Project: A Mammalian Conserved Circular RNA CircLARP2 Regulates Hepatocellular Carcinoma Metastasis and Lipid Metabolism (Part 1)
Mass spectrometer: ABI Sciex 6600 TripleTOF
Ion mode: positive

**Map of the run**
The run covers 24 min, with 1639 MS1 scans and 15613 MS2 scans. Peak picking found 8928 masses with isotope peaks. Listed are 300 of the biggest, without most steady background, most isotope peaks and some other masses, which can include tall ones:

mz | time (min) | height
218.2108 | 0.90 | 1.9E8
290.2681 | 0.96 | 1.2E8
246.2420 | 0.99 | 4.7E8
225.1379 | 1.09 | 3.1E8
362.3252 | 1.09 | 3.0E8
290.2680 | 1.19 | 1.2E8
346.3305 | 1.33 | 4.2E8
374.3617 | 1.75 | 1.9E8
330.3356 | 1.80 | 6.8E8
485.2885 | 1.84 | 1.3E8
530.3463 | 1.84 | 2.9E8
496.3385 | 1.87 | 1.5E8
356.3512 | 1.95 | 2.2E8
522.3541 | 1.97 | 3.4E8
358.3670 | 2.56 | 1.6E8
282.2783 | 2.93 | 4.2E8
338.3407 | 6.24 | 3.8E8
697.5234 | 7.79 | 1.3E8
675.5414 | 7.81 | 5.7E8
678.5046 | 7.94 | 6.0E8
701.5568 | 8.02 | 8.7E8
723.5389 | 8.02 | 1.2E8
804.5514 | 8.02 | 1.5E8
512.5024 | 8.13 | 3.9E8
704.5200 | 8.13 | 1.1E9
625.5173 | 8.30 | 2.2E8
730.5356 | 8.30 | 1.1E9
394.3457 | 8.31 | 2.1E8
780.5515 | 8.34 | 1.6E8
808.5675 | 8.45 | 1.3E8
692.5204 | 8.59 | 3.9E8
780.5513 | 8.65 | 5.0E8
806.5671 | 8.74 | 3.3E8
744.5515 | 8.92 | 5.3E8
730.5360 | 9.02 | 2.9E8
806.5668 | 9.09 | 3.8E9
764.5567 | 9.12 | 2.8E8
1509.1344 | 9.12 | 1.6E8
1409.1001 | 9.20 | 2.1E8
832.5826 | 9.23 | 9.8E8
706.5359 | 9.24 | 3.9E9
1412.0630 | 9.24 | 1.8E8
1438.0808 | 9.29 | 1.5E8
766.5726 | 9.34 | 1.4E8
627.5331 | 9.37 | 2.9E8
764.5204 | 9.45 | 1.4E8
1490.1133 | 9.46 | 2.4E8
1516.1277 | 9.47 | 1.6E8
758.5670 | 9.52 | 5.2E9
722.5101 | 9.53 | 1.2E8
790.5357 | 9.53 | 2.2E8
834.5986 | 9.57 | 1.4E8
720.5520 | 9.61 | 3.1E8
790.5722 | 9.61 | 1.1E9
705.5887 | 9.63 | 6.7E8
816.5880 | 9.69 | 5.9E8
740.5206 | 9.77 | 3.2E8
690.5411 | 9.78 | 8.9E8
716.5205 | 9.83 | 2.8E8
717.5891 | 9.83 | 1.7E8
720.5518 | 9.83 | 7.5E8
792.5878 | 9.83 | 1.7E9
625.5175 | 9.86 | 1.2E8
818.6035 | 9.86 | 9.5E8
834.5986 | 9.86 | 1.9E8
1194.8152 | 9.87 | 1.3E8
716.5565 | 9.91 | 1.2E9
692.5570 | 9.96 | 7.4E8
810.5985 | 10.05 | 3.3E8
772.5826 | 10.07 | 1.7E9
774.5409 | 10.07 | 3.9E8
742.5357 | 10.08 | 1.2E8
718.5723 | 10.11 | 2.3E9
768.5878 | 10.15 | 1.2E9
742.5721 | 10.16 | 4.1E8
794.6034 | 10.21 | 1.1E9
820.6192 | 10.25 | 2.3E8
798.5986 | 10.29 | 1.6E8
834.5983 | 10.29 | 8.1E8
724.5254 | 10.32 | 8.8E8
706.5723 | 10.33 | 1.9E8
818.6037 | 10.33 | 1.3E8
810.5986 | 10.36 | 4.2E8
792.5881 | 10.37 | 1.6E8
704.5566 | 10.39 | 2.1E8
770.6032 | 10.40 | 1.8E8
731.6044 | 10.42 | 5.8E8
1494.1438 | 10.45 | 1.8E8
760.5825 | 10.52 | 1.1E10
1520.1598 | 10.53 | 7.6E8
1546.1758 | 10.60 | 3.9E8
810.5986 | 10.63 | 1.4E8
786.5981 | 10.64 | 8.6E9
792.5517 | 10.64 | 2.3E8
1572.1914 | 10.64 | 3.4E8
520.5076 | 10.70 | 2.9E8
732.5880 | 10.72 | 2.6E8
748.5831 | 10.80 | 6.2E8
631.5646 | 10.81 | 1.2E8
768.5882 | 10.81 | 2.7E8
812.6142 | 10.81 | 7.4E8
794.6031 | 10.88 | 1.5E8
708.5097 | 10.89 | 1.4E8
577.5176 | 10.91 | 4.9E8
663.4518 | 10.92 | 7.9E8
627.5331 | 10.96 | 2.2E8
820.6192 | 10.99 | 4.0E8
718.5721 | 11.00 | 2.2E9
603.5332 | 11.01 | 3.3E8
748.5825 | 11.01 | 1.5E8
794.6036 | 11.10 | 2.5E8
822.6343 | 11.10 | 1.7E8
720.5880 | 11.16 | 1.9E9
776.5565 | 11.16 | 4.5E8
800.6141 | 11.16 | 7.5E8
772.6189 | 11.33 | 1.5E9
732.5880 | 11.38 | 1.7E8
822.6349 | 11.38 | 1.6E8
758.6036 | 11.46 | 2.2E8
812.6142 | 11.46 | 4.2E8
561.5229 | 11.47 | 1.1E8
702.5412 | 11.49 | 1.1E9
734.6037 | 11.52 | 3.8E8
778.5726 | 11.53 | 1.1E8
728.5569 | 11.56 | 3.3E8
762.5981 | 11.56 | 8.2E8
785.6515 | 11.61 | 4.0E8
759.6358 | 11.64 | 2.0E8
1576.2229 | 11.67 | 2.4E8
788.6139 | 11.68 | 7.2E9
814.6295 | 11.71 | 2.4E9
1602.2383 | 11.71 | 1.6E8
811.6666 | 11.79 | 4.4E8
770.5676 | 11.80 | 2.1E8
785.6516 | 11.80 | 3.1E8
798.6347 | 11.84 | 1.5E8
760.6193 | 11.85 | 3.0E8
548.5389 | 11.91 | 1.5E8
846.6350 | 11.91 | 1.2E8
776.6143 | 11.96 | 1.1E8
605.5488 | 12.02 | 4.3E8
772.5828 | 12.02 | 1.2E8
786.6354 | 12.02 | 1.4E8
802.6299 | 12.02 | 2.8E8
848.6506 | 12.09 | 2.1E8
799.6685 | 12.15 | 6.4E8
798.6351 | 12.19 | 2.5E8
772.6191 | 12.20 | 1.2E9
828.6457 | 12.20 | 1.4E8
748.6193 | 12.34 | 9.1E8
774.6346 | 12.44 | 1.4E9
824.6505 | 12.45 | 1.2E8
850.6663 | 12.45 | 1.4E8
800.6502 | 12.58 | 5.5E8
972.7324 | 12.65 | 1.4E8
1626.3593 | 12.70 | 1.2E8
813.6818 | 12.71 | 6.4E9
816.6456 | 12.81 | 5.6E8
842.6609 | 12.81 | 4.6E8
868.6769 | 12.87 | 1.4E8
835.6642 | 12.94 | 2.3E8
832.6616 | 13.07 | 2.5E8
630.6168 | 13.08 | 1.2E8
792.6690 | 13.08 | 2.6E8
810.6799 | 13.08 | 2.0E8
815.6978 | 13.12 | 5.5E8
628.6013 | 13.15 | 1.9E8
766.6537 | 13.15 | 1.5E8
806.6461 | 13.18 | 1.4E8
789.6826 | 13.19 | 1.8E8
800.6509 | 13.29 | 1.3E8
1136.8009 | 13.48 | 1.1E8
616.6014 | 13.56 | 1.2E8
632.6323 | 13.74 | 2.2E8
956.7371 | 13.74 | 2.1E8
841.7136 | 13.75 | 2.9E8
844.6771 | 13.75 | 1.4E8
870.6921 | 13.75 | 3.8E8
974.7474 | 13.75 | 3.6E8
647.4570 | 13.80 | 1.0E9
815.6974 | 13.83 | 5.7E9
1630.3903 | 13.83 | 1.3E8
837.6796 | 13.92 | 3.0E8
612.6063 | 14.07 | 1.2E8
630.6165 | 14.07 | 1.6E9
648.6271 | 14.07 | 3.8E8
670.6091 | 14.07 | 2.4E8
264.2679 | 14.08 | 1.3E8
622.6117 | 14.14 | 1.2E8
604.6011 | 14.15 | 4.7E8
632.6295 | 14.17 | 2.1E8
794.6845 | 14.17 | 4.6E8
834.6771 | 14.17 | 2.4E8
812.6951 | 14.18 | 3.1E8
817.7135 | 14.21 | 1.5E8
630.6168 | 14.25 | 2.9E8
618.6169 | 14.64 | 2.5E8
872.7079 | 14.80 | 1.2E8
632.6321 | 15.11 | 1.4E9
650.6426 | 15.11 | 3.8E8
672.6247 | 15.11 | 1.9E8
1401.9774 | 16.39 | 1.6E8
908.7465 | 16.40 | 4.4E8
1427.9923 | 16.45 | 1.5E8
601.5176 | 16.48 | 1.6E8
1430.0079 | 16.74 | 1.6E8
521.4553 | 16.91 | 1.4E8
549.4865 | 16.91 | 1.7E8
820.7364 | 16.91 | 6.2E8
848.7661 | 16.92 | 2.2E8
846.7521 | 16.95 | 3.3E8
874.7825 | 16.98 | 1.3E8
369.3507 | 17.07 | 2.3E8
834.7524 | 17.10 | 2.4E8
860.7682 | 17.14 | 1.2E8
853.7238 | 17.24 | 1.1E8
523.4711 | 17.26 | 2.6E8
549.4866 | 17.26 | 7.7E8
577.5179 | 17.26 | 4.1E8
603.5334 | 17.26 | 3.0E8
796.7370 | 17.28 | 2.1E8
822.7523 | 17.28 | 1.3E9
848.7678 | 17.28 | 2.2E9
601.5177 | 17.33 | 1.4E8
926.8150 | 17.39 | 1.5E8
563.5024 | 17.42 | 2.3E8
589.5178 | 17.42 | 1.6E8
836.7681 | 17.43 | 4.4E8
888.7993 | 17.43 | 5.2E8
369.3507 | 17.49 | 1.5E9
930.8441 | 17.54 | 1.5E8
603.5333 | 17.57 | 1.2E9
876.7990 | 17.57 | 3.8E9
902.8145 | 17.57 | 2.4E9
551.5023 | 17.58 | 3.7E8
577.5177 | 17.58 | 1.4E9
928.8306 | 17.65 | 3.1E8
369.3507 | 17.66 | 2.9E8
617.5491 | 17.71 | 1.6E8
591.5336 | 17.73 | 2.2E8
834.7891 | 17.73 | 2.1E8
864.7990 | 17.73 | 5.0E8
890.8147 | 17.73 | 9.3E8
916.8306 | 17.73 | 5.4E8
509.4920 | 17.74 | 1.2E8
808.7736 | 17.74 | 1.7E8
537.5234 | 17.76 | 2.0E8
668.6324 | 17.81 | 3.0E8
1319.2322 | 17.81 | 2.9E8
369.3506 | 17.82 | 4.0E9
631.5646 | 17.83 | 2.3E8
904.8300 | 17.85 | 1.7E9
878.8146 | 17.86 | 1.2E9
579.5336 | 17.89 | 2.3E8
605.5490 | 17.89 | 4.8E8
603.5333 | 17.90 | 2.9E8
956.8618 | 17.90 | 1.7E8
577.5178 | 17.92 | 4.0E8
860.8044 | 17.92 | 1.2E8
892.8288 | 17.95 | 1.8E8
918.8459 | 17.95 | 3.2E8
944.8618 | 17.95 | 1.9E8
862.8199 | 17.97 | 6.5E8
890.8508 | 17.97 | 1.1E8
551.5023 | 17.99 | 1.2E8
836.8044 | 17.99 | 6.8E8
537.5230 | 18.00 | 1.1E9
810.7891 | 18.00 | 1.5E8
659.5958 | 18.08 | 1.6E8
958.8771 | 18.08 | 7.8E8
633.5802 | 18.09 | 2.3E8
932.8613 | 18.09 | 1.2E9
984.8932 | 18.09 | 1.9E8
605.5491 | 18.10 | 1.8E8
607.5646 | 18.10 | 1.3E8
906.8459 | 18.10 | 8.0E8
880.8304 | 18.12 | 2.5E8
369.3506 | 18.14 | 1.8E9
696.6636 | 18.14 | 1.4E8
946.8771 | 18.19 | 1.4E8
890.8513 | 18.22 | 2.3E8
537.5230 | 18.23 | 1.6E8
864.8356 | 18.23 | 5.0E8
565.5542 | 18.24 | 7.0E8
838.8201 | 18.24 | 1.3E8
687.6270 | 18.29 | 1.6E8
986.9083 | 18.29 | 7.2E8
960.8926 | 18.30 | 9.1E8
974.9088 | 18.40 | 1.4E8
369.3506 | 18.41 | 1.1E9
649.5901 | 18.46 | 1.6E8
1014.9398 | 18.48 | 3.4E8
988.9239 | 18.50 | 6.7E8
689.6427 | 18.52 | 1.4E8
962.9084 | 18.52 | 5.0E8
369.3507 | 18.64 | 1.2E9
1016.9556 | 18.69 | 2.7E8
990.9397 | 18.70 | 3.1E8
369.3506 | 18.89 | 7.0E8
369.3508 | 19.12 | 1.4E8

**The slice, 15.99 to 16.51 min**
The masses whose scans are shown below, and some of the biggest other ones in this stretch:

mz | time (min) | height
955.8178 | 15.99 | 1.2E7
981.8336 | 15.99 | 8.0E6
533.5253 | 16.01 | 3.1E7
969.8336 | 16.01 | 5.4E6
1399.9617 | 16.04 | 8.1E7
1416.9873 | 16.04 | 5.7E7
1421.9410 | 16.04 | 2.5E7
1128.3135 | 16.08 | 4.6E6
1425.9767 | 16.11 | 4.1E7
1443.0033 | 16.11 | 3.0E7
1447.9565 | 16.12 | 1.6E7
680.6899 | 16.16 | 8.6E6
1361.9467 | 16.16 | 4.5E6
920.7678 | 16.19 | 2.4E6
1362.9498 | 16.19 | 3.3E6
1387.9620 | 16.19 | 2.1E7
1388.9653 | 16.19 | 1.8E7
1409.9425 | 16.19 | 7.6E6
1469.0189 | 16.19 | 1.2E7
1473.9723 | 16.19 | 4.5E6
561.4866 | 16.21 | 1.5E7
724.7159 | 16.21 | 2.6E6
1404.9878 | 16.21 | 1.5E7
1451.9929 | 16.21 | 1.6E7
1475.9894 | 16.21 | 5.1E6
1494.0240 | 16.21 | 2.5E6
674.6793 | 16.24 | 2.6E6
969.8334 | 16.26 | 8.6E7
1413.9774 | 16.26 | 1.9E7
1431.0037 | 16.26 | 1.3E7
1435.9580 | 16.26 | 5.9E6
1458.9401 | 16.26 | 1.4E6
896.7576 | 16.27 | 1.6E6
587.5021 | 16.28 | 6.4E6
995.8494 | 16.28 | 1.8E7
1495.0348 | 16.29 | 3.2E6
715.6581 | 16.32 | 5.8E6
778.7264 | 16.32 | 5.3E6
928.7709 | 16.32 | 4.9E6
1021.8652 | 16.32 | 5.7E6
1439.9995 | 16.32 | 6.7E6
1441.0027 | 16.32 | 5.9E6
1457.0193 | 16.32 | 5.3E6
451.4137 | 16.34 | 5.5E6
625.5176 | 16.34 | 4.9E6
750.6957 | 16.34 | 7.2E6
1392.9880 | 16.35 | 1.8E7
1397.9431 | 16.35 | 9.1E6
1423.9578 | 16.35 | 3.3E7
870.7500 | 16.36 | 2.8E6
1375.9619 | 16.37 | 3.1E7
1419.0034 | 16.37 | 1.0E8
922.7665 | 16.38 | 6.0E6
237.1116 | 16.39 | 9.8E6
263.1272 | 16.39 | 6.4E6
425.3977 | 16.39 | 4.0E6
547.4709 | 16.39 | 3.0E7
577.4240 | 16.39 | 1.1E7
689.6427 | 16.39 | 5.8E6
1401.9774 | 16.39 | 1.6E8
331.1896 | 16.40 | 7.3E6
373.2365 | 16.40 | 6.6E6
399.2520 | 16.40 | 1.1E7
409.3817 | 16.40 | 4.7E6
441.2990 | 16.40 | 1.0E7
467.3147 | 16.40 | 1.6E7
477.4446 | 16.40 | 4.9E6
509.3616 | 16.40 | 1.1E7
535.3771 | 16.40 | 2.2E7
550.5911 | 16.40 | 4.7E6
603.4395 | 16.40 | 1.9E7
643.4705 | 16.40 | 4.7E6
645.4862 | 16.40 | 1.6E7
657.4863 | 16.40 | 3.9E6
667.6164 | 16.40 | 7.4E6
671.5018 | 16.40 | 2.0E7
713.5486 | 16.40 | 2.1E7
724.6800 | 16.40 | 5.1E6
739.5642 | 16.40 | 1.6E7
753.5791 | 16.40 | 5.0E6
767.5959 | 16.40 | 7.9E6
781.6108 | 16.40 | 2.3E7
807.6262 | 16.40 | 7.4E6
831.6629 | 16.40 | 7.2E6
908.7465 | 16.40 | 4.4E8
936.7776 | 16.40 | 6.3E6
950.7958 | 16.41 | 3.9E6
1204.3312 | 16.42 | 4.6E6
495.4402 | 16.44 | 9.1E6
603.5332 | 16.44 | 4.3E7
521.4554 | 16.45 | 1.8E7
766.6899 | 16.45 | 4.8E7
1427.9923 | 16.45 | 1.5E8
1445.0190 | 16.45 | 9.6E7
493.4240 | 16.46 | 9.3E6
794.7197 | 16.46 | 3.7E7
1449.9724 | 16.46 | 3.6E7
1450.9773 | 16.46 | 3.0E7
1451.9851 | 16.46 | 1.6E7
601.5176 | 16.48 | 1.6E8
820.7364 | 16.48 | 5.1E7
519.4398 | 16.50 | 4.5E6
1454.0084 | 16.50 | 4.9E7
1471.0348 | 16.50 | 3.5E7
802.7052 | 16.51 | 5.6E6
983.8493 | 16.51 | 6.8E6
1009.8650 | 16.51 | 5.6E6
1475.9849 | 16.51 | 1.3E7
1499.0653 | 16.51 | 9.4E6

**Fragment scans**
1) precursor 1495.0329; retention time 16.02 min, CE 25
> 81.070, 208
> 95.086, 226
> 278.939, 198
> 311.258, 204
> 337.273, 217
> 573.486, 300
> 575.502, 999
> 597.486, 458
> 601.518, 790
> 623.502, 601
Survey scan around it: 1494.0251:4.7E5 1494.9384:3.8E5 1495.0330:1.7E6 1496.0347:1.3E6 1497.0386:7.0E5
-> Fragment formulas: 337.273 C21H37O3+, 311.258 C19H35O3+, 95.086 C7H11+, 81.070 C6H9+. Best ion formula, uncertain: C83H150NO17P2+. Much of the strong signal is not assigned to this ion.

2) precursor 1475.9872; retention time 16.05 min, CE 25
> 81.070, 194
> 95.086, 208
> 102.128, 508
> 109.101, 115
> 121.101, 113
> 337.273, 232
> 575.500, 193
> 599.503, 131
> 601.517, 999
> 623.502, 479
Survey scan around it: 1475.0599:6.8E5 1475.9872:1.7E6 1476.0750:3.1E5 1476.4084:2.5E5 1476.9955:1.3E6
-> Best ion formula, uncertain: C81H146NaO17P2+. This ion alone may not settle the call. Much of the strong signal is not assigned to this ion.

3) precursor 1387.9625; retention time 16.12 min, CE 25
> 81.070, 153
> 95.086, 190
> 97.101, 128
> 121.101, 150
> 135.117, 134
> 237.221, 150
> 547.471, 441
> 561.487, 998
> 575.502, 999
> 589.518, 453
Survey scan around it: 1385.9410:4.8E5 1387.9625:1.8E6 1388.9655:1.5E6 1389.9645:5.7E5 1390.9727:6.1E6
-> Small ions: 135.117 C10H15+, 121.101 C9H13+, 97.101 C7H13+, 95.086 C7H11+, 81.070 C6H9+.

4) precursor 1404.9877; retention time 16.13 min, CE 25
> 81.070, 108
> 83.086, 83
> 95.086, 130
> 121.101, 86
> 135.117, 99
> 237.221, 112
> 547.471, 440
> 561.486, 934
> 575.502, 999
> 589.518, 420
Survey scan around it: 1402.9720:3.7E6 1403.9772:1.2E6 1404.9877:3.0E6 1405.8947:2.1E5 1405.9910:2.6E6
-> Small ions: 135.117 C10H15+, 121.101 C9H13+, 95.086 C7H11+, 83.086 C6H11+, 81.070 C6H9+.

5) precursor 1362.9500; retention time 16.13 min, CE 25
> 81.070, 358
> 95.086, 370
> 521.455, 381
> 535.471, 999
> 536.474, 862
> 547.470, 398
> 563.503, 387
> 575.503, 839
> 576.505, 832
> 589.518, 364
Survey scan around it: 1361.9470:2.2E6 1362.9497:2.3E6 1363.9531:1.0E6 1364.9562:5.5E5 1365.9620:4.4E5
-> Small ions: 95.086 C7H11+, 81.070 C6H9+.

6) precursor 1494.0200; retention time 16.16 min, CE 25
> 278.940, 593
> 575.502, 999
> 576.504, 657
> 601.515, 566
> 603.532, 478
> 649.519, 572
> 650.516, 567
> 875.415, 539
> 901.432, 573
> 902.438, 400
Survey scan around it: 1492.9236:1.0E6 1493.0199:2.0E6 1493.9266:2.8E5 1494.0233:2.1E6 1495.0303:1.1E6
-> No confident match or formula.

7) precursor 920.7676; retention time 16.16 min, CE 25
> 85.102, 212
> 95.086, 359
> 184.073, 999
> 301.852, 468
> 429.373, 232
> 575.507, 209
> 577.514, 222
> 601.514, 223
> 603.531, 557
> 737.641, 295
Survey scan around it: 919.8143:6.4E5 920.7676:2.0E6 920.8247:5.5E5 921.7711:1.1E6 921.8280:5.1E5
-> Small ions: 95.086 C7H11+.

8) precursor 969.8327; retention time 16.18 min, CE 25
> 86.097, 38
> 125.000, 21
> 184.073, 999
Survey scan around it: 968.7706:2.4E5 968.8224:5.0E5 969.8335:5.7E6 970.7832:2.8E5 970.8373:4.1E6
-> Best ion formula, uncertain: C57H114N2O7P+. Likely class: Sphingolipids. This ion alone may not settle the call.

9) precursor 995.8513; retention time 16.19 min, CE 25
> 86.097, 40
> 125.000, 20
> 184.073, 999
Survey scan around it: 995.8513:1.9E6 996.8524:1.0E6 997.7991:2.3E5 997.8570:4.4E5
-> Best ion formula, uncertain: C59H116N2O7P+.

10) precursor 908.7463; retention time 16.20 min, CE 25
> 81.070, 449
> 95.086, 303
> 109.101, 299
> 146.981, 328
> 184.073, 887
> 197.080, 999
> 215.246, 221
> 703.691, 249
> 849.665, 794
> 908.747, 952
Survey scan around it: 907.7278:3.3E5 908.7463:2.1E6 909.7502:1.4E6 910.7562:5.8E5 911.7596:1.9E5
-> Small ions: 109.101 C8H13+, 95.086 C7H11+, 81.070 C6H9+.

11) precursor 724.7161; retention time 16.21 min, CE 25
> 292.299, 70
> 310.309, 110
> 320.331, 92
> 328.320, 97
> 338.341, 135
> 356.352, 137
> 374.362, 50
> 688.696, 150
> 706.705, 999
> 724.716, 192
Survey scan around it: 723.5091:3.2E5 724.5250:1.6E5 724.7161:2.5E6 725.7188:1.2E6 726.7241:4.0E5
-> Precursor loses 2 H2O to 688.696. Assigned ions: 688.696 C46H90NO2+, 356.352 C22H46NO2+, 338.341 C22H44NO+, 328.320 C20H42NO2+. Ion formula C46H94NO4+; adduct and structure open.

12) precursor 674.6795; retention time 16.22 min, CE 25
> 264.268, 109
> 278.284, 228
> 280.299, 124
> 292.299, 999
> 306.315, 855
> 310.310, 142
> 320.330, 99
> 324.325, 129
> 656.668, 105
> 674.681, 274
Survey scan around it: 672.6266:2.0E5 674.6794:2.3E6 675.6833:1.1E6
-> Peaks explained: 310.310 C20H40NO+, 278.284 C19H36N+. Ion formula C45H88NO2+; adduct and structure open.

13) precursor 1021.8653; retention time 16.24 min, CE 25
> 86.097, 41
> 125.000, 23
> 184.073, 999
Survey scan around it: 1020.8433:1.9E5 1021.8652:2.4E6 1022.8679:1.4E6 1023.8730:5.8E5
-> Fragments: 184.073 C5H15NO4P+, 86.097 C5H12N+. Best ion formula, uncertain: C61H118N2O7P+.

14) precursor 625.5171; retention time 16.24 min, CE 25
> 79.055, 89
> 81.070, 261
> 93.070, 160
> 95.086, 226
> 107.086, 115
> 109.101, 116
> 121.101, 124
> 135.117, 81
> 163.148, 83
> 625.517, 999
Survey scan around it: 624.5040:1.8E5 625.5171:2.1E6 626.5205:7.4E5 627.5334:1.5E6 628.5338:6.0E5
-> Assigned product ions: 95.086 C7H11+, 81.070 C6H9+. Ion C41H69O4+, likely [M+H-H2O]+ of C41H70O5; structure open.

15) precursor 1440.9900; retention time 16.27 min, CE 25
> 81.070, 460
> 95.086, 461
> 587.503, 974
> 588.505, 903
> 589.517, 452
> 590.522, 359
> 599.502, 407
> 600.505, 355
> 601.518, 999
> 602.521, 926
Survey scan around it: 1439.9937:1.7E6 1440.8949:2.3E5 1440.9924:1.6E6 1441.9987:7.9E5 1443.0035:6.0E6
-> Best ion formula, uncertain: C77H145NNaO17P2+. This ion alone may not settle the call. Much of the strong signal is not assigned to this ion.

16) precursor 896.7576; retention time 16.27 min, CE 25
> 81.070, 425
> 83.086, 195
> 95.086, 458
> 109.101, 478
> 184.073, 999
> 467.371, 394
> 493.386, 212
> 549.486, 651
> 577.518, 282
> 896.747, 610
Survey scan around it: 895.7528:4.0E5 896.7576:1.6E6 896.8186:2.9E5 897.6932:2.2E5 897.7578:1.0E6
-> Small ions: 109.101 C8H13+, 95.086 C7H11+, 83.086 C6H11+, 81.070 C6H9+.

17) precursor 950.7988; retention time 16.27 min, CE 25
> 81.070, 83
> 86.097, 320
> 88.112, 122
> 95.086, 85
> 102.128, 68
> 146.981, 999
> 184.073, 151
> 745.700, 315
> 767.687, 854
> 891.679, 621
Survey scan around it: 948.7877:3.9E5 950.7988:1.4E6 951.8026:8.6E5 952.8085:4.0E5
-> Small ions: 102.128 C6H16N+, 95.086 C7H11+, 88.112 C5H14N+, 86.097 C5H12N+.

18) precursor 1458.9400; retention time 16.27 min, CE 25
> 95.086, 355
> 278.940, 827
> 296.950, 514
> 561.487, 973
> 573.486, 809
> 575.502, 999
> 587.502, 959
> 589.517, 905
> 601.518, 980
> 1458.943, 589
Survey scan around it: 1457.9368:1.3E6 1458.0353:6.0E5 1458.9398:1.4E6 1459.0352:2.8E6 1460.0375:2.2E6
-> Small ions: 95.086 C7H11+. The spectrum may be mixed.

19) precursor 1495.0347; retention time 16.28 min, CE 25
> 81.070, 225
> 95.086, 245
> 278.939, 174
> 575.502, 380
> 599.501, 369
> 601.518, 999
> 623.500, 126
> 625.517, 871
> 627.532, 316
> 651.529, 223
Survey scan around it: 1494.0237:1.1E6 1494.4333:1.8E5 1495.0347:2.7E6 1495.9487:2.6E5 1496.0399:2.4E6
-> Fragment formulas: 95.086 C7H11+, 81.070 C6H9+. Best ion formula, uncertain: C83H150NO17P2+. Much of the strong signal is not assigned to this ion.

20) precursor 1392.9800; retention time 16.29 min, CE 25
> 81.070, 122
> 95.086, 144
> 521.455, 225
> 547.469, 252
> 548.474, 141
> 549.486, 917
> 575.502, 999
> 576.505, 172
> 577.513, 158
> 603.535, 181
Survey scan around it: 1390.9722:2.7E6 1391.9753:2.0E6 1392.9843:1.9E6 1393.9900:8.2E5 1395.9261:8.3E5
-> Best ion formula, uncertain: C75H142NO17P2+. What was isolated is the M+2 isotope of that ion.

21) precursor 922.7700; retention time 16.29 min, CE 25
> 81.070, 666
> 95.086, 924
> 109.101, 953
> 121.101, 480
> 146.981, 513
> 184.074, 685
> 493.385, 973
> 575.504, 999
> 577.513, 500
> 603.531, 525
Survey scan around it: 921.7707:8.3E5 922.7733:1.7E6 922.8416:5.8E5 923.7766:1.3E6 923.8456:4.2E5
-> Small ions: 121.101 C9H13+, 109.101 C8H13+, 95.086 C7H11+, 81.070 C6H9+.

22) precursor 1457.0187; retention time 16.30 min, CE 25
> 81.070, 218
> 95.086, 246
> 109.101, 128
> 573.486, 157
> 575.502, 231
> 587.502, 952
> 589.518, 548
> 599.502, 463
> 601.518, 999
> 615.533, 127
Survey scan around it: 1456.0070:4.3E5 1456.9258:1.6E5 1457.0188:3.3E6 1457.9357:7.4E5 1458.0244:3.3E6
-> Small ions: 109.101 C8H13+, 95.086 C7H11+, 81.070 C6H9+.

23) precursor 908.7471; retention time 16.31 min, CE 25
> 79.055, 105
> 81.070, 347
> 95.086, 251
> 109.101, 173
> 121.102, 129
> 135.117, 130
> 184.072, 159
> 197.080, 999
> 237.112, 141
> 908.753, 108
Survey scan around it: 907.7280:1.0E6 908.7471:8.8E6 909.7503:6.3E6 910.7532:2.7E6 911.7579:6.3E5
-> Small ions: 135.117 C10H15+, 121.102 C9H13+, 109.101 C8H13+, 95.086 C7H11+, 79.055 C6H7+.

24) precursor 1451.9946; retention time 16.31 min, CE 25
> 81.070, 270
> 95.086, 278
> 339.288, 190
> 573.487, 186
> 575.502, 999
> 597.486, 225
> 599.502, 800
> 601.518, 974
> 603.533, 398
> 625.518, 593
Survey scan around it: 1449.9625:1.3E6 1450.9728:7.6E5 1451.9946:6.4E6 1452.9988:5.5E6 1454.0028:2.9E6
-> Ion formula C81H145O17P2+; adduct and structure open. This ion alone may not settle the call. Much of the strong signal is not assigned to this ion.

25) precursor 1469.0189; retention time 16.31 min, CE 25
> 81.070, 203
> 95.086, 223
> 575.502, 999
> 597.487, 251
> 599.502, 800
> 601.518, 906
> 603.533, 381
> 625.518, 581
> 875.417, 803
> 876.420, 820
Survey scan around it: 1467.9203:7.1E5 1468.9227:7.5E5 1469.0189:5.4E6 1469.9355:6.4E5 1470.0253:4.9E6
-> Best ion formula, uncertain: C79H149NNaO17P2+. This ion alone may not settle the call. Much of the strong signal is not assigned to this ion.

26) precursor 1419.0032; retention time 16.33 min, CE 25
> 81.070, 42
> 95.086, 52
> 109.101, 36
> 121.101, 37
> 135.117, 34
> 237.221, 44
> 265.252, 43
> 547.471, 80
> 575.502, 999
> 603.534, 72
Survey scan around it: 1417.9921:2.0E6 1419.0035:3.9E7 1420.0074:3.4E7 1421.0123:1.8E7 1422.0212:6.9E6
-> Fragment formulas: 237.221 C16H29O+, 95.086 C7H11+. Ion formula C77H146NO17P2+; adduct and structure open. Much of the strong signal is not assigned to this ion.

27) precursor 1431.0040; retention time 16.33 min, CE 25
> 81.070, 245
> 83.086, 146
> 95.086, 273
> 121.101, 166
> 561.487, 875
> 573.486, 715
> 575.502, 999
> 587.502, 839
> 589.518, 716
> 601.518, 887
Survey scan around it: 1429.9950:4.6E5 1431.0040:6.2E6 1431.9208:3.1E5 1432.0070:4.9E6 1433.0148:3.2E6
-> Small ions: 121.101 C9H13+, 95.086 C7H11+, 83.086 C6H11+, 81.070 C6H9+.

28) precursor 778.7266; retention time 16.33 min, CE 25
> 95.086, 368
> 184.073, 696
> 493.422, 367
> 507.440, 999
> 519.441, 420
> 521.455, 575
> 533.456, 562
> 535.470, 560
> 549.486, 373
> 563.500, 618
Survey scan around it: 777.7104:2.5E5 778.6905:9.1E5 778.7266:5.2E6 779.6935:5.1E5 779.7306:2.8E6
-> Small ions: 95.086 C7H11+.

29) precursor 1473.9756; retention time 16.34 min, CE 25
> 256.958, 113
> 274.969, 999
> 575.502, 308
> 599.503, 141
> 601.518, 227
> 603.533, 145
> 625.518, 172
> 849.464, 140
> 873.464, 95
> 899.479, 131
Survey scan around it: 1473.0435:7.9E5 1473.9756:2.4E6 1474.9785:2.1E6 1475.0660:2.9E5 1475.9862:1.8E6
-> Best ion formula, uncertain: C81H144NaO17P2+. This ion alone may not settle the call. Much of the strong signal is not assigned to this ion.

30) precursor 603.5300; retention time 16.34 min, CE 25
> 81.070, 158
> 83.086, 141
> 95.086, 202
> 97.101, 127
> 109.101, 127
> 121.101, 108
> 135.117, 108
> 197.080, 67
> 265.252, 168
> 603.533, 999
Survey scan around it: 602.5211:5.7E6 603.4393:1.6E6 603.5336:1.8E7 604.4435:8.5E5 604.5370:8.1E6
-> Small ions: 109.101 C8H13+, 97.101 C7H13+, 95.086 C7H11+, 83.086 C6H11+, 81.070 C6H9+.

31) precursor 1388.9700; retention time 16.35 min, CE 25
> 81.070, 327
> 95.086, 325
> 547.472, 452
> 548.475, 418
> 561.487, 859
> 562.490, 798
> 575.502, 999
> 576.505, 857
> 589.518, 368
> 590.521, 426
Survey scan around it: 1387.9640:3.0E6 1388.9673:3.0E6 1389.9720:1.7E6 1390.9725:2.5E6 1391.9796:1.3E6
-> Small ions: 95.086 C7H11+, 81.070 C6H9+.

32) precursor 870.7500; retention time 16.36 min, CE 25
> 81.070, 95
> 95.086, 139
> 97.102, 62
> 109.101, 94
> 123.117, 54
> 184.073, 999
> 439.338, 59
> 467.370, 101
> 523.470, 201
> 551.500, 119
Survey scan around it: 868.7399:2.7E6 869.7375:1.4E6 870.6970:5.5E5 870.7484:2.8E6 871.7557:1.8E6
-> Small ions: 123.117 C9H15+, 109.101 C8H13+, 97.102 C7H13+, 95.086 C7H11+, 81.070 C6H9+.

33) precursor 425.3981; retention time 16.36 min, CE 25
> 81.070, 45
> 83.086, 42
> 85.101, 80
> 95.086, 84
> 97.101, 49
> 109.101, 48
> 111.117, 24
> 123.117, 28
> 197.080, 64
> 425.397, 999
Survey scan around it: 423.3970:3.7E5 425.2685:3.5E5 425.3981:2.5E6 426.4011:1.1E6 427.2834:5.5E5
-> A weak lead: MG 24:0, C27H54O4, [M+H-H2O]+.

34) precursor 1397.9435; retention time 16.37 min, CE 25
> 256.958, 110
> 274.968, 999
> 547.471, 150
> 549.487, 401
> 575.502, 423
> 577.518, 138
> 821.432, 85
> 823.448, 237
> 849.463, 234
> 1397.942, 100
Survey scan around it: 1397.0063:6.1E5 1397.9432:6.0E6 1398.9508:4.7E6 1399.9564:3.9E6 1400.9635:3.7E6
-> A weak lead: CL 66:3, C75H140O17P2, [M+Na]+. Much of the strong signal is not assigned to this ion.

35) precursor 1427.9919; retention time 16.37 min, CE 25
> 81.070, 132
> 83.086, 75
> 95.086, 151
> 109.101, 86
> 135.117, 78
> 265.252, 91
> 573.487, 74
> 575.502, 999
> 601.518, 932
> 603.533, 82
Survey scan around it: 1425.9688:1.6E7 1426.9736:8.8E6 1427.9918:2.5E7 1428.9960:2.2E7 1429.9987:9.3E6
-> Assigned ions: 265.252 C18H33O+, 95.086 C7H11+, 81.070 C6H9+. Ion formula C79H145O17P2+; adduct and structure open. Much of the strong signal is not assigned to this ion.

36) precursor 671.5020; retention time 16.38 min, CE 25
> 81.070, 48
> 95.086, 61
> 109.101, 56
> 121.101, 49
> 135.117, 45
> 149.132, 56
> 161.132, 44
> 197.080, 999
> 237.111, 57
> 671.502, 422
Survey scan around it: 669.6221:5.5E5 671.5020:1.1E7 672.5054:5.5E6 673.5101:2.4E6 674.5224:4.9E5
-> Small ions: 109.101 C8H13+, 95.086 C7H11+.

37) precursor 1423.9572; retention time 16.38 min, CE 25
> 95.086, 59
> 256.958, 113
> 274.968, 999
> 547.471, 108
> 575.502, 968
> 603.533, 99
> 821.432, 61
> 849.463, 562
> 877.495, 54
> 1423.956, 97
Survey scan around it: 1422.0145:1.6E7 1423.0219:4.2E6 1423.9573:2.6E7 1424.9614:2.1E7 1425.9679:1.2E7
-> Elutes with scan 26, and the two masses fit one molecule, C77H142O17P2, as [M+NH4]+ there and [M+Na]+ here. A weak lead: CL 68:4, C77H142O17P2, [M+Na]+. Much of the strong signal is not assigned to this ion.

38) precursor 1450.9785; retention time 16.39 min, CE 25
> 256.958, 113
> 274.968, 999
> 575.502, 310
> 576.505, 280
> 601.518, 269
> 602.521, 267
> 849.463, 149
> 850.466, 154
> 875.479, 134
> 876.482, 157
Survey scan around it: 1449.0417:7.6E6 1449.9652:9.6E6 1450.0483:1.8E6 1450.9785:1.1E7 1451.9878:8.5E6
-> No annotation.

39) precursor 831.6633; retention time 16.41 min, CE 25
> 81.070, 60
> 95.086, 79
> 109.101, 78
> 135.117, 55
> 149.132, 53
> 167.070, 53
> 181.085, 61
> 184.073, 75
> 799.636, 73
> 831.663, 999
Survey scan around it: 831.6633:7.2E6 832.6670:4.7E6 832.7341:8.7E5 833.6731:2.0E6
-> Small ions: 149.132 C11H17+, 135.117 C10H15+, 109.101 C8H13+, 95.086 C7H11+, 81.070 C6H9+.

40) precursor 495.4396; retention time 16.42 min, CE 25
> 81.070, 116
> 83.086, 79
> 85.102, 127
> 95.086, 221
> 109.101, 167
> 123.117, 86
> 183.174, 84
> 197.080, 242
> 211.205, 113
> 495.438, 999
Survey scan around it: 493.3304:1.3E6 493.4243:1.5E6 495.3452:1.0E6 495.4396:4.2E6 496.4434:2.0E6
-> Fragments: 109.101 C8H13+, 95.086 C7H11+. Ion formula C31H59O4+; adduct and structure open.

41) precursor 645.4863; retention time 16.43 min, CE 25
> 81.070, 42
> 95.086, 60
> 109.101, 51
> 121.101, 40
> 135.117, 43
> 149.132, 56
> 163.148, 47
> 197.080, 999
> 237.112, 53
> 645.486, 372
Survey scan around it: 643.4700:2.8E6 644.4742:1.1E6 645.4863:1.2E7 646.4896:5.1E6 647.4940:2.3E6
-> Best ion formula, uncertain: C41H66NaO4+. This ion alone may not settle the call.

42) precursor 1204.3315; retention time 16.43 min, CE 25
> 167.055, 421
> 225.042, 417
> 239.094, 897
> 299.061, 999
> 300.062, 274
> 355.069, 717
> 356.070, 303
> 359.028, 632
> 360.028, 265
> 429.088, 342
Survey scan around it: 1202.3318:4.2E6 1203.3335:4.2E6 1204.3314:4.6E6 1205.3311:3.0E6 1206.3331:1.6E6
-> Likely siloxane background ion.

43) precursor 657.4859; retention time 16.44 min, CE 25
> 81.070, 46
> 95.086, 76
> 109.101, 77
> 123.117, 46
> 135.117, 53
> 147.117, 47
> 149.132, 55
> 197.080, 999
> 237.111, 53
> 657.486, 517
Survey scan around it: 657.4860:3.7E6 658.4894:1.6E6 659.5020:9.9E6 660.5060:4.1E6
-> Peaks explained: 197.080 C10H13O4+, 109.101 C8H13+. Best ion formula, uncertain: C44H65O4+.

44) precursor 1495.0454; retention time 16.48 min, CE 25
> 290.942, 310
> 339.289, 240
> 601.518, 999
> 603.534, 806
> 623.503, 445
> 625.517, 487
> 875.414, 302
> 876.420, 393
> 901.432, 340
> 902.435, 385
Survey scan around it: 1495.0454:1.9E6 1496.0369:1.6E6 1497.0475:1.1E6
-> Not annotated.

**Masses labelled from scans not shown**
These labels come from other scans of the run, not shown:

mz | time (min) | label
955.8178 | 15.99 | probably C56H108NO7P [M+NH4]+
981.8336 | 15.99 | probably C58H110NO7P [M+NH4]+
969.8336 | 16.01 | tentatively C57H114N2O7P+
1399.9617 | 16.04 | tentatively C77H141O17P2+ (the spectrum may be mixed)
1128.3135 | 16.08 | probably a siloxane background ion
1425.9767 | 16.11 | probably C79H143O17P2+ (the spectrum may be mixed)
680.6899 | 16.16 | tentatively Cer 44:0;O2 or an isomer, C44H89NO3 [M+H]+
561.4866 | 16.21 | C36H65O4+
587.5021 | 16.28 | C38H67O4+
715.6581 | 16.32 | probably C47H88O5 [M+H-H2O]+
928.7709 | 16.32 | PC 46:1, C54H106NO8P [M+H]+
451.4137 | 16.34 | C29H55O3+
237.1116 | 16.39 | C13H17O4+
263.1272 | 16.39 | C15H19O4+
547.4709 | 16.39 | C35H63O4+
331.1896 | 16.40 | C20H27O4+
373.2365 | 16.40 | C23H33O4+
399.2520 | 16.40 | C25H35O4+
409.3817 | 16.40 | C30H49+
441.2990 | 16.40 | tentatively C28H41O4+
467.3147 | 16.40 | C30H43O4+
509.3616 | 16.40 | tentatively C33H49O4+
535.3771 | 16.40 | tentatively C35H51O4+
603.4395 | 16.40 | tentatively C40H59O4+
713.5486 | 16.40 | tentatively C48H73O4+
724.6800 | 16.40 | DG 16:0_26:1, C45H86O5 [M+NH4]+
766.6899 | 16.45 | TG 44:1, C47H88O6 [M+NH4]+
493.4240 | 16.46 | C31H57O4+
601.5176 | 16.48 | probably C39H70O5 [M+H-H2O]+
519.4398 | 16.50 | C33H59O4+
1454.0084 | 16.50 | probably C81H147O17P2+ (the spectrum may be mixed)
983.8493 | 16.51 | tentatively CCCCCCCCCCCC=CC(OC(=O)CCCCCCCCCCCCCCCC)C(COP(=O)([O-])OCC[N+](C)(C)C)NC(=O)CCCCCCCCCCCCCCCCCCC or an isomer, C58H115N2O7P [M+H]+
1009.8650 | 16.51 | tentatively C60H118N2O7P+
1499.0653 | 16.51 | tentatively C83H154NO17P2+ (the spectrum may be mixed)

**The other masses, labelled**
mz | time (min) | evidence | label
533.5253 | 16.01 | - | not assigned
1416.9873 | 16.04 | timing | probably [M+NH4]+ of the molecule that gives 1399.9617 (tentatively C77H140O17P2)
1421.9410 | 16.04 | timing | probably [M+Na]+ of the molecule that gives 1399.9617 (tentatively C77H140O17P2)
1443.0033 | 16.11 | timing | probably [M+NH4]+ of the molecule that gives 1425.9767 (C79H142O17P2)
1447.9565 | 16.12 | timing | probably [M+Na]+ of the molecule that gives 1425.9767 (C79H142O17P2)
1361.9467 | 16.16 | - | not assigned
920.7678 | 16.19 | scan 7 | not assigned
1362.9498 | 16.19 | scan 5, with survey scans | probably an isotope peak of 1361.9467
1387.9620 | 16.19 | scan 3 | not assigned
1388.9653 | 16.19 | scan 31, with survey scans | probably an isotope peak of 1387.9620
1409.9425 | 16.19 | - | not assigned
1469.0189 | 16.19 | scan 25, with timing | tentatively C79H149NNaO17P2+ (the spectrum may be mixed), though it may just be [M+NH4]+ of the molecule that gives 1473.9723 (tentatively C81H144O17P2)
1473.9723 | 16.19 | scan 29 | tentatively C81H144NaO17P2+ (the spectrum may be mixed), which with 1451.9929 fits [M+Na]+ of C81H144O17P2
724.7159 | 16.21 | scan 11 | probably C46H94NO4+
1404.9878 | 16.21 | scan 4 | not assigned
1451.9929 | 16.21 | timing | probably [M+H]+ of the molecule that gives 1473.9723 (tentatively C81H144O17P2)
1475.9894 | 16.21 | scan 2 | tentatively C81H146NaO17P2+ (the spectrum may be mixed)
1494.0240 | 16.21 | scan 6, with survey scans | probably an isotope peak of 1493.0200
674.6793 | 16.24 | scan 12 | probably C45H88NO2+
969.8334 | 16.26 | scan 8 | tentatively C57H114N2O7P+
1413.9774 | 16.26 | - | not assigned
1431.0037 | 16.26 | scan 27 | not assigned
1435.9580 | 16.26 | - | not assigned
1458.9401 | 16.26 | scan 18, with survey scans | probably an isotope peak of 1457.9364
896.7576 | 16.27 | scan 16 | not assigned
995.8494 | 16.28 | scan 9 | tentatively C59H116N2O7P+
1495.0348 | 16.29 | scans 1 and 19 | tentatively C83H150NO17P2+ (the spectrum may be mixed)
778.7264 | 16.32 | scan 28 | not assigned
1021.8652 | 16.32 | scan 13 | tentatively C61H118N2O7P+
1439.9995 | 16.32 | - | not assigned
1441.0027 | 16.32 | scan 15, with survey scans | probably an isotope peak of 1439.9995, and not the ion that its scan alone suggests
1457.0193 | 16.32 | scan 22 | not assigned
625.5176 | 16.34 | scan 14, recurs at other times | probably C41H70O5 [M+H-H2O]+ (perhaps background, or a peak's tail)
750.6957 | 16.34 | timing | probably [M+NH4]+ of the molecule that gives 715.6581 (C47H88O5)
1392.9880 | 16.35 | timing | probably [M+NH4]+ of the molecule that gives 1397.9431 (tentatively CL 66:3)
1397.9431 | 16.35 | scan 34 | tentatively CL 66:3, C75H140O17P2 [M+Na]+ (the spectrum may be mixed)
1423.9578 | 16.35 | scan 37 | tentatively CL 68:4, C77H142O17P2 [M+Na]+ (the spectrum may be mixed)
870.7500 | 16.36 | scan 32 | not assigned
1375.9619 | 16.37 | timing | probably [M+H]+ of the molecule that gives 1397.9431 (tentatively CL 66:3)
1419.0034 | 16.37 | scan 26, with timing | probably [M+NH4]+ of the molecule that gives 1423.9578 (tentatively CL 68:4)
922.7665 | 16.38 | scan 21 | not assigned
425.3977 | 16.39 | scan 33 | tentatively MG 24:0, C27H54O4 [M+H-H2O]+
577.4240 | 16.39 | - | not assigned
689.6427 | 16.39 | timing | probably [M+H-H2O]+ of the molecule that gives 724.6800 (DG 16:0_26:1)
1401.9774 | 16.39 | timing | probably [M+H]+ of the molecule that gives 1423.9578 (tentatively CL 68:4)
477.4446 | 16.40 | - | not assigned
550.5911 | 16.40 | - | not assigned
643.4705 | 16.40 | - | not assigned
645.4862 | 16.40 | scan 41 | tentatively C41H66NaO4+
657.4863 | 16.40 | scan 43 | tentatively C44H65O4+
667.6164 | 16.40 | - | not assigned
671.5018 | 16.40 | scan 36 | not assigned
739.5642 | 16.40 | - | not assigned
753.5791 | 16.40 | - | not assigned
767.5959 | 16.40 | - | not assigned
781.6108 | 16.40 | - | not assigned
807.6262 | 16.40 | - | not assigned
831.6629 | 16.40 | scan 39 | not assigned
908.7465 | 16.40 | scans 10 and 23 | not assigned
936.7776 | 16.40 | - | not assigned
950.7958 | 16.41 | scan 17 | not assigned
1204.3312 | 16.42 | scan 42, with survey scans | probably an isotope peak of 1202.3324
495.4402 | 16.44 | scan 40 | C31H59O4+
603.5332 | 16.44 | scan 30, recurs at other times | not assigned (perhaps background, or a peak's tail)
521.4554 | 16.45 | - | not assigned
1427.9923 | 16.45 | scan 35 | probably C79H145O17P2+ (the spectrum may be mixed), which with 1449.9724 and 1445.0190 fits [M+H]+ of C79H144O17P2
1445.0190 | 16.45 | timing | probably [M+NH4]+ of the molecule that gives 1427.9923 (C79H144O17P2)
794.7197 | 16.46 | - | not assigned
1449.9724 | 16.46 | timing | probably [M+Na]+ of the molecule that gives 1427.9923 (C79H144O17P2)
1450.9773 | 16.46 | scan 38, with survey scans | probably an isotope peak of 1449.9724
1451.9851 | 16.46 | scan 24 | probably C81H145O17P2+ (the spectrum may be mixed)
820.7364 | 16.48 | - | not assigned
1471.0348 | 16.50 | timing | probably [M+NH4]+ of the molecule that gives 1454.0084 (C81H146O17P2)
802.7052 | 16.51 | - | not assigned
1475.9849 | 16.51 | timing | probably [M+Na]+ of the molecule that gives 1454.0084 (C81H146O17P2)

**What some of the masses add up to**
- At 16.04 min, 3 masses probably come from one molecule, C77H140O17P2: 1399.9617 [M+H]+, 1421.9410 [M+Na]+ and 1416.9873 [M+NH4]+.
- At 16.11 min, 3 masses probably come from one molecule, C79H142O17P2: 1425.9767 [M+H]+, 1447.9565 [M+Na]+ and 1443.0033 [M+NH4]+.
- At 16.19 min, 2 masses probably come from one molecule, C81H144O17P2: 1473.9723 [M+Na]+ and 1451.9929 [M+H]+.
- At 16.32 min, 2 masses probably come from one molecule, C47H88O5: 715.6581 [M+H-H2O]+ and 750.6957 [M+NH4]+.
- At 16.35 min, 3 masses probably come from one molecule, tentatively CL 68:4 (C77H142O17P2): 1423.9578 [M+Na]+, 1401.9774 [M+H]+ and 1419.0034 [M+NH4]+.
- At 16.35 min, 3 masses probably come from one molecule, tentatively CL 66:3 (C75H140O17P2): 1397.9431 [M+Na]+, 1375.9619 [M+H]+ and 1392.9880 [M+NH4]+.
- At 16.40 min, 2 masses probably come from one molecule, DG 16:0_26:1 (C45H86O5): 724.6800 [M+NH4]+ and 689.6427 [M+H-H2O]+.
- At 16.45 min, 3 masses probably come from one molecule, C79H144O17P2: 1427.9923 [M+H]+, 1449.9724 [M+Na]+ and 1445.0190 [M+NH4]+.
- At 16.50 min, 3 masses probably come from one molecule, C81H146O17P2: 1454.0084 [M+H]+, 1475.9849 [M+Na]+ and 1471.0348 [M+NH4]+.